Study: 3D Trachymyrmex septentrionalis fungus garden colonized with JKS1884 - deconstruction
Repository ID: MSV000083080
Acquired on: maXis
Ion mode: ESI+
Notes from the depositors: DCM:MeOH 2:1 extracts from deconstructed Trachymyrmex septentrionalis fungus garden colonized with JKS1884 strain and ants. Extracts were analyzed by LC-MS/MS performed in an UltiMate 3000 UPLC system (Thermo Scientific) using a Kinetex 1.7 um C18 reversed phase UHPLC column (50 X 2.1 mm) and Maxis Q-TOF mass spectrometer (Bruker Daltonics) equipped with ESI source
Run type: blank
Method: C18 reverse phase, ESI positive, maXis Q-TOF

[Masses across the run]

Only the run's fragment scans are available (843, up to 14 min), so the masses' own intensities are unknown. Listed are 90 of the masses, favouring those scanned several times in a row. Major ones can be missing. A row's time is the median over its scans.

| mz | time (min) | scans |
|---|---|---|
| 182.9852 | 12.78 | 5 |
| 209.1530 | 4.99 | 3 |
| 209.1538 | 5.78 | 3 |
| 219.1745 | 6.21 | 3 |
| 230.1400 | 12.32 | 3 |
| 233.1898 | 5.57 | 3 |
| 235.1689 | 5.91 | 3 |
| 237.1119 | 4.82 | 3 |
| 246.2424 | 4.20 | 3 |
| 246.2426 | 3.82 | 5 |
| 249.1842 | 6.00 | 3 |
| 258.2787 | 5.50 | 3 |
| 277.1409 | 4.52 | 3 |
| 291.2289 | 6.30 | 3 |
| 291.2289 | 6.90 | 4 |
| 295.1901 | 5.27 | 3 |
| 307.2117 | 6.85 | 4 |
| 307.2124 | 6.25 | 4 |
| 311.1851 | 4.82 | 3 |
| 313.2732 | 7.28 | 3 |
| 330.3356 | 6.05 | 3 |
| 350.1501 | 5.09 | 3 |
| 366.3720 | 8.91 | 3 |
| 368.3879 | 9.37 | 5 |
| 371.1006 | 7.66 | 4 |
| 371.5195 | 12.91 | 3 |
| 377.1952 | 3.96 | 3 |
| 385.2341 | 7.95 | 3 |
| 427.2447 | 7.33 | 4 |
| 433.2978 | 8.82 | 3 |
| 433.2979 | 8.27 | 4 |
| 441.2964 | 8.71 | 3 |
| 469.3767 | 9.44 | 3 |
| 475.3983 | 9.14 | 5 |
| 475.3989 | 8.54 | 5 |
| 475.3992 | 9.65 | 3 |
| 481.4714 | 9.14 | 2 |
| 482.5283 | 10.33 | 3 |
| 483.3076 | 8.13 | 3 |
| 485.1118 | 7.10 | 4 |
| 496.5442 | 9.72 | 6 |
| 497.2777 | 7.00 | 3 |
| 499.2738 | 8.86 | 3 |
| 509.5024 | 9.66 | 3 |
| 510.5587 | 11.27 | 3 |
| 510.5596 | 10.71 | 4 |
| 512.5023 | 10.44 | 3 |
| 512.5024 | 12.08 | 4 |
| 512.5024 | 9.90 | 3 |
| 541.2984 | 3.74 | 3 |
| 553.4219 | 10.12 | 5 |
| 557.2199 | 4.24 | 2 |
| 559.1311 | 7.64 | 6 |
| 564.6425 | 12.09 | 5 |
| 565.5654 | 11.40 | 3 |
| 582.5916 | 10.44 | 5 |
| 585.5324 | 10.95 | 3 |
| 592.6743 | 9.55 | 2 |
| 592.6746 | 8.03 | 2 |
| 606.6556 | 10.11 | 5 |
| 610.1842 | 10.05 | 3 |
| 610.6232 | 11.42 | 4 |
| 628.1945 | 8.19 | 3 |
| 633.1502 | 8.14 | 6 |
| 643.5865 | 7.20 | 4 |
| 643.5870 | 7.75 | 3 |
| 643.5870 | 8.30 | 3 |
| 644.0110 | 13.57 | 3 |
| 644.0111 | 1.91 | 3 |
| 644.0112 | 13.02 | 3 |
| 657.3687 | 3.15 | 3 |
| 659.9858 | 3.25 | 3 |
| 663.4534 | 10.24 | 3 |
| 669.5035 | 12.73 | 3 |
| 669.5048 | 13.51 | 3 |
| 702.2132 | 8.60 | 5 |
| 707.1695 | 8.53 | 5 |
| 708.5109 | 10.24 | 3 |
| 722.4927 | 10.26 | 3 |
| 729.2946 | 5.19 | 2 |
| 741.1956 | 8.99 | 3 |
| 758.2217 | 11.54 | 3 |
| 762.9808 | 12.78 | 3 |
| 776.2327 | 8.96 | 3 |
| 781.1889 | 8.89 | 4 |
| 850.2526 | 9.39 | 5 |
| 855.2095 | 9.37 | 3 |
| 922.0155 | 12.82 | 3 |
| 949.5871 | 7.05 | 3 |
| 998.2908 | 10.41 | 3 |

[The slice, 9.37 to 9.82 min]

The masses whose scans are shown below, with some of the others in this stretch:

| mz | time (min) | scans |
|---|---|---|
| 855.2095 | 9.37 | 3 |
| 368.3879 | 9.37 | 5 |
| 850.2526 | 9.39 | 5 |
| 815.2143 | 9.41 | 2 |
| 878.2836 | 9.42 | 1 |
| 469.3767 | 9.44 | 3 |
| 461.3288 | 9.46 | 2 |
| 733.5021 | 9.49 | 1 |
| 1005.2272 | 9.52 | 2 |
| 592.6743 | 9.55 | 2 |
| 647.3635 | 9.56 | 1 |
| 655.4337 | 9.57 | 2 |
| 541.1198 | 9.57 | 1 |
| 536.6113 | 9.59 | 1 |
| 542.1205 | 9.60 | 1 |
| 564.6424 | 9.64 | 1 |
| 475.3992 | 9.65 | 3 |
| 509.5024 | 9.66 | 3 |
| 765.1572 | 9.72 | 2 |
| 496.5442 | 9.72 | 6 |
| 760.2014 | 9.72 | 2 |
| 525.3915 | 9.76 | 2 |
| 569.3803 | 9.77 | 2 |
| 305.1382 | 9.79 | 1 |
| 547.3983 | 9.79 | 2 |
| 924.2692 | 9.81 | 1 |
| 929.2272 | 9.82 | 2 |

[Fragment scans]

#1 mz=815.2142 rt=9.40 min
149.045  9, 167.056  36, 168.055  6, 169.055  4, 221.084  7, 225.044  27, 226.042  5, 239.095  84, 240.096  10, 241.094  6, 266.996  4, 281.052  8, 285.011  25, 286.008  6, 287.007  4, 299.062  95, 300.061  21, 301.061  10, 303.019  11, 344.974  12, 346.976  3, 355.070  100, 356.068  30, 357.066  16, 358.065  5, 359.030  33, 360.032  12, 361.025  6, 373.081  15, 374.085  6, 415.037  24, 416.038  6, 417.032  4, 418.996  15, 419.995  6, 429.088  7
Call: Reads as siloxane background ion. (p = 0.95)

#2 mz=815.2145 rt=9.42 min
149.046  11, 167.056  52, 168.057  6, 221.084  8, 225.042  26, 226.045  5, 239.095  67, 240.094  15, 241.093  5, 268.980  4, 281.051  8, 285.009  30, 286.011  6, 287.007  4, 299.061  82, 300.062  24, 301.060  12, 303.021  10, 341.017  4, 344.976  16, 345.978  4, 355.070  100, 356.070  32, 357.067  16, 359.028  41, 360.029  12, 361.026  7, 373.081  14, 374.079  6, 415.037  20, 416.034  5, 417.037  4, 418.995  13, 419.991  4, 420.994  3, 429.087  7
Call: Reads as siloxane background ion. (p = 0.95)

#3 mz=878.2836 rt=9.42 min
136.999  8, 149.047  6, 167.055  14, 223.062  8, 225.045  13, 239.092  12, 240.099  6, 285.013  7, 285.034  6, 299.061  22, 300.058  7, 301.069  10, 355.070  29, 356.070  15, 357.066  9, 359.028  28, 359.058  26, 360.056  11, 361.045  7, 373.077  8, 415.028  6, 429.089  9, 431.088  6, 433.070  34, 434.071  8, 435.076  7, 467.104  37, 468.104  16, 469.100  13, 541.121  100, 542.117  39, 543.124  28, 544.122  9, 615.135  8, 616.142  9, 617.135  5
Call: Reads as siloxane background ion. This scan alone may not settle the call. (p = 0.93)

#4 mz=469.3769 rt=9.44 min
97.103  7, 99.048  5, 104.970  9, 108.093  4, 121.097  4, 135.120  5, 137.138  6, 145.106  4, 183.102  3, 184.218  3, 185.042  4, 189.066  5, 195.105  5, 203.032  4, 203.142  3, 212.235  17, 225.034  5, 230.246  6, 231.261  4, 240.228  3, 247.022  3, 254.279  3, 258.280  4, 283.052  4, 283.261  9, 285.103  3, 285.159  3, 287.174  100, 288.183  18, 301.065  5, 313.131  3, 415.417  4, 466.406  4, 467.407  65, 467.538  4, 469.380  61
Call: Tentatively ditridecyl hydrogen phosphite, CCCCCCCCCCCCCOP(O)OCCCCCCCCCCCCC or a related isomer (C26H55O3P, [M+Na]+). (p = 0.68).
Peak assignments:
  469.380 C26H55NaO3P+ (precursor)
  287.174 C13H29NaO3P+
  189.066 C6H15NaO3P+

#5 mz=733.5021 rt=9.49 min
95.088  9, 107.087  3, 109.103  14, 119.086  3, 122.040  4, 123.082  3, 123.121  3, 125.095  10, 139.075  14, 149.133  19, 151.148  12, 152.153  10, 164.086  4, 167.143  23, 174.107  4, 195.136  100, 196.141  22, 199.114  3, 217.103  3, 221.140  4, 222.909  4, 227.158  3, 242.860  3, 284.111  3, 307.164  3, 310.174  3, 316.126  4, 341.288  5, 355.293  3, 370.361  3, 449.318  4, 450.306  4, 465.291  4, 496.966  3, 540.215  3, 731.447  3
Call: Low-mass fragments fit 151.148 C11H19+, 149.133 C11H17+. No confident formula. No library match.

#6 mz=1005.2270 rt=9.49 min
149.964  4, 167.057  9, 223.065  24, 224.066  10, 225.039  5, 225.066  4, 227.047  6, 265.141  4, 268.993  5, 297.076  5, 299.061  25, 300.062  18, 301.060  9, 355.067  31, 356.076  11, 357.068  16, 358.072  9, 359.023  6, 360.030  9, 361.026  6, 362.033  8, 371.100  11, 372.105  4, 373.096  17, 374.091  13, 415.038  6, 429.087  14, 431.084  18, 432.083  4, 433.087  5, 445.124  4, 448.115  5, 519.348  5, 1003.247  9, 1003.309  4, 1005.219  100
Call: Reads as siloxane background ion. (p = 0.95)

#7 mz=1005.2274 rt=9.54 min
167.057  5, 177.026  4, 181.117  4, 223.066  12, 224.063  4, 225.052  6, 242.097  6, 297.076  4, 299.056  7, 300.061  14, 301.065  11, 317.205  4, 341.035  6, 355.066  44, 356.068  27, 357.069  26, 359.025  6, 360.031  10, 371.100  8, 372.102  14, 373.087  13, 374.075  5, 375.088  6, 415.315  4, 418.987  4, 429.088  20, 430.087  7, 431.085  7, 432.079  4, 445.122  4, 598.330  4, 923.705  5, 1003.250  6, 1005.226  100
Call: Reads as siloxane background ion. (p = 0.95)

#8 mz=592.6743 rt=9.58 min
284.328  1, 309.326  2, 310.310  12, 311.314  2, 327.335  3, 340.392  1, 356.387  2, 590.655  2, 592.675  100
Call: Tentative composition C41H86N+.

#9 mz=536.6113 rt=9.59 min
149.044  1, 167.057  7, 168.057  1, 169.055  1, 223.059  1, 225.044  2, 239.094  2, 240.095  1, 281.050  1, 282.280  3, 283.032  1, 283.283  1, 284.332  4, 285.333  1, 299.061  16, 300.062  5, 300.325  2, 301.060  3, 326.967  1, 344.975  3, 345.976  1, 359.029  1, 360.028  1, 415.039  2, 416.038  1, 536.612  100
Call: Reads as siloxane background ion. (p = 0.95)

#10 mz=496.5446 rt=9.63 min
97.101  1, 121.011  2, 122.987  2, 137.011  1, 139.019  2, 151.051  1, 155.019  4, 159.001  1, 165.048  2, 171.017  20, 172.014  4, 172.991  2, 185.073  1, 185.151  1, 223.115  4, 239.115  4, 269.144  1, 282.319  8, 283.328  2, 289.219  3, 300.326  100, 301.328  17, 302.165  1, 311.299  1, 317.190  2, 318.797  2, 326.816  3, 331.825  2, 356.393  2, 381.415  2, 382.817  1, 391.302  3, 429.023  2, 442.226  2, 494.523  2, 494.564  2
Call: Tentative composition C33H70NO+. This scan alone may not settle the call. (p = 0.87).
Peak assignments:
  300.326 C19H42NO+

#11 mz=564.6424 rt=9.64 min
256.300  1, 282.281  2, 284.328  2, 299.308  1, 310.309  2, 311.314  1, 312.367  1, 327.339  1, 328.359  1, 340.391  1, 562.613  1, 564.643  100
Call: Composition C39H82N+; not identified further. This scan alone may not settle the call.

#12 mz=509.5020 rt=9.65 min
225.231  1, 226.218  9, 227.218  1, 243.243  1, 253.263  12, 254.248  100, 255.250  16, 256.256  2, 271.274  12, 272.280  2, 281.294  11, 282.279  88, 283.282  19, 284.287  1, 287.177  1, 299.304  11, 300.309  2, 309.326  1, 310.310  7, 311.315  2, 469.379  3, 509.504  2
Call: Tentatively N-[2-(tetradecanoylamino)ethyl]hexadecanamide, CCCCCCCCCCCCCCCC(=O)NCCNC(=O)CCCCCCCCCCCCC or a related isomer (C32H64N2O2, [M+H]+). (p = 0.50). Likely class: Fatty Acyls.
Peak assignments:
  509.504 C32H65N2O2+ (precursor)
  310.310 C20H40NO+
  282.279 C18H36NO+
  281.294 C18H37N2+
  271.274 C16H35N2O+
  254.248 C16H32NO+
  253.263 C16H33N2+
  226.218 C14H28NO+

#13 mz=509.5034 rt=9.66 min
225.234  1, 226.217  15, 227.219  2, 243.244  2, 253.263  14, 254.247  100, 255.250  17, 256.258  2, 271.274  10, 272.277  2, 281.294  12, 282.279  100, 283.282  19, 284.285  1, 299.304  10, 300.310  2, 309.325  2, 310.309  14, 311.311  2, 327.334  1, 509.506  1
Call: Tentatively N-[2-(tetradecanoylamino)ethyl]hexadecanamide, CCCCCCCCCCCCCCCC(=O)NCCNC(=O)CCCCCCCCCCCCC or a related isomer (C32H64N2O2, [M+H]+). (p = 0.50). Likely class: Fatty Acyls.
Peak assignments:
  509.506 C32H65N2O2+ (precursor)
  282.279 C18H36NO+
  281.294 C18H37N2+
  271.274 C16H35N2O+
  254.247 C16H32NO+
  253.263 C16H33N2+
  226.217 C14H28NO+

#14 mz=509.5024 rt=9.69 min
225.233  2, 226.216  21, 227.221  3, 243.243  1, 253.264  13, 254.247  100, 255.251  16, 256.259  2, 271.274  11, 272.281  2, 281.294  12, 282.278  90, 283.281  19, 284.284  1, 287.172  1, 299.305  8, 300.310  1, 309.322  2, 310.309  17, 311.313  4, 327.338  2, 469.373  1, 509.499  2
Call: Tentatively N-[2-(tetradecanoylamino)ethyl]hexadecanamide, CCCCCCCCCCCCCCCC(=O)NCCNC(=O)CCCCCCCCCCCCC or a related isomer (C32H64N2O2, [M+H]+). (p = 0.50). Likely class: Fatty Acyls.
Peak assignments:
  509.499 C32H65N2O2+ (precursor)
  299.305 C18H39N2O+
  282.278 C18H36NO+
  281.294 C18H37N2+
  271.274 C16H35N2O+
  254.247 C16H32NO+
  253.264 C16H33N2+
  226.216 C14H28NO+

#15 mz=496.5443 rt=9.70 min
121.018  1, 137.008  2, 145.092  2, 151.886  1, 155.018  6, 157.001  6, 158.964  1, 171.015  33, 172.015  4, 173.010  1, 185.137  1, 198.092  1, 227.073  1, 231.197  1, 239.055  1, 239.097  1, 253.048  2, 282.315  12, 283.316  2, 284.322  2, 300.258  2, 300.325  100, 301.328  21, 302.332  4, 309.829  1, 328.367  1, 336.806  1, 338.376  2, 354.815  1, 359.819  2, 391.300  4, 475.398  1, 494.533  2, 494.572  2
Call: Composition C33H70NO+; not identified further. This scan alone may not settle the call. (p = 0.98).
Peak assignments:
  300.325 C19H42NO+
  282.315 C19H40N+

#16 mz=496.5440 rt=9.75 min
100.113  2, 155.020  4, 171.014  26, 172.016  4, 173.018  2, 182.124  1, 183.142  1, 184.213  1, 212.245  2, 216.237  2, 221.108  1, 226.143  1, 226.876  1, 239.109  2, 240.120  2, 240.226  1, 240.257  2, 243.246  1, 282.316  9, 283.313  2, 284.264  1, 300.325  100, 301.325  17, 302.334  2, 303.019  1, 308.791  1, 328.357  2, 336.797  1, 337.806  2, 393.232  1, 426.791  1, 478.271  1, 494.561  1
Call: Composition C33H70NO+; not identified further. This scan alone may not settle the call.

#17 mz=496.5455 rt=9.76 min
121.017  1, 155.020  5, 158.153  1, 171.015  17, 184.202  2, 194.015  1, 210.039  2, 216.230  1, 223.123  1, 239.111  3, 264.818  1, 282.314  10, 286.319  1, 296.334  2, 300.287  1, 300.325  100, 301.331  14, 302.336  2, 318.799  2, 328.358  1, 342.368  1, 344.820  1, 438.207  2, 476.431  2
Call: Composition C33H70NO+; not identified further. This scan alone may not settle the call. (p = 0.92).
Peak assignments:
  300.325 C19H42NO+

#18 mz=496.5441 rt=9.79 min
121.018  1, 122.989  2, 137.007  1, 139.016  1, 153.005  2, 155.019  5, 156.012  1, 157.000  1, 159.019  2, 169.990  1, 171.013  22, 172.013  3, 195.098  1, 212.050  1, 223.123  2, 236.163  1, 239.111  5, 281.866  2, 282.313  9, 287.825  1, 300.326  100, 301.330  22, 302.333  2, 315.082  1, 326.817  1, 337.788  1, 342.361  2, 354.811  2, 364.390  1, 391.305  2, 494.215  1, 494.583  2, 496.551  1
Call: Composition C33H70NO+; not identified further. This scan alone may not settle the call. (p = 0.97).
Peak assignments:
  496.551 C33H70NO+ (precursor)
  300.326 C19H42NO+

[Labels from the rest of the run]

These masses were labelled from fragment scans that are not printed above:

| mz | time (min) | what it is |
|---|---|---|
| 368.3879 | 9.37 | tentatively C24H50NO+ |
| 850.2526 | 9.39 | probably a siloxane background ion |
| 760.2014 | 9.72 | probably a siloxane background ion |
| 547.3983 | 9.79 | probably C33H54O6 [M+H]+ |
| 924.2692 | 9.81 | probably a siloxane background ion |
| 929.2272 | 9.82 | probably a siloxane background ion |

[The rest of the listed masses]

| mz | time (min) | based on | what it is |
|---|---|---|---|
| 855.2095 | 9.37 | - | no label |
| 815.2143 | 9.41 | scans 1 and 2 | probably a siloxane background ion |
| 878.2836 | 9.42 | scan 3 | probably a siloxane background ion |
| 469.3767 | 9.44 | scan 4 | tentatively ditridecyl hydrogen phosphite or an isomer, C26H55O3P [M+Na]+, usually a lab contaminant |
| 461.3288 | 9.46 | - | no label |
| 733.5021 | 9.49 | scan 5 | no label |
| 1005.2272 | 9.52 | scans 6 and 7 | probably a siloxane background ion |
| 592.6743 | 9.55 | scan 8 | tentatively C41H86N+ |
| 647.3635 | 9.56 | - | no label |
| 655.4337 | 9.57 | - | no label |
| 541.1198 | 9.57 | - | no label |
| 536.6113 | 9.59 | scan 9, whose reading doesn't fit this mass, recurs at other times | no label (perhaps background, or a peak's tail) |
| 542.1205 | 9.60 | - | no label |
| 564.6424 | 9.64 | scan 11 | probably C39H82N+ |
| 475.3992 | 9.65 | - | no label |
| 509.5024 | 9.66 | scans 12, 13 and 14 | tentatively N-[2-(tetradecanoylamino)ethyl]hexadecanamide or an isomer, C32H64N2O2 [M+H]+, usually a lab contaminant |
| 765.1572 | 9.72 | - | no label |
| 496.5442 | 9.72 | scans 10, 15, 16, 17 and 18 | tentatively C33H70NO+ |
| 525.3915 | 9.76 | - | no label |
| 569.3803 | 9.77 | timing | probably [M+Na]+ of the molecule that gives 547.3983 (C33H54O6) |
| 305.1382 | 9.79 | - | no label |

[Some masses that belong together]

- At 9.79 min, 2 masses probably come from one molecule, C33H54O6: 547.3983 [M+H]+ and 569.3803 [M+Na]+.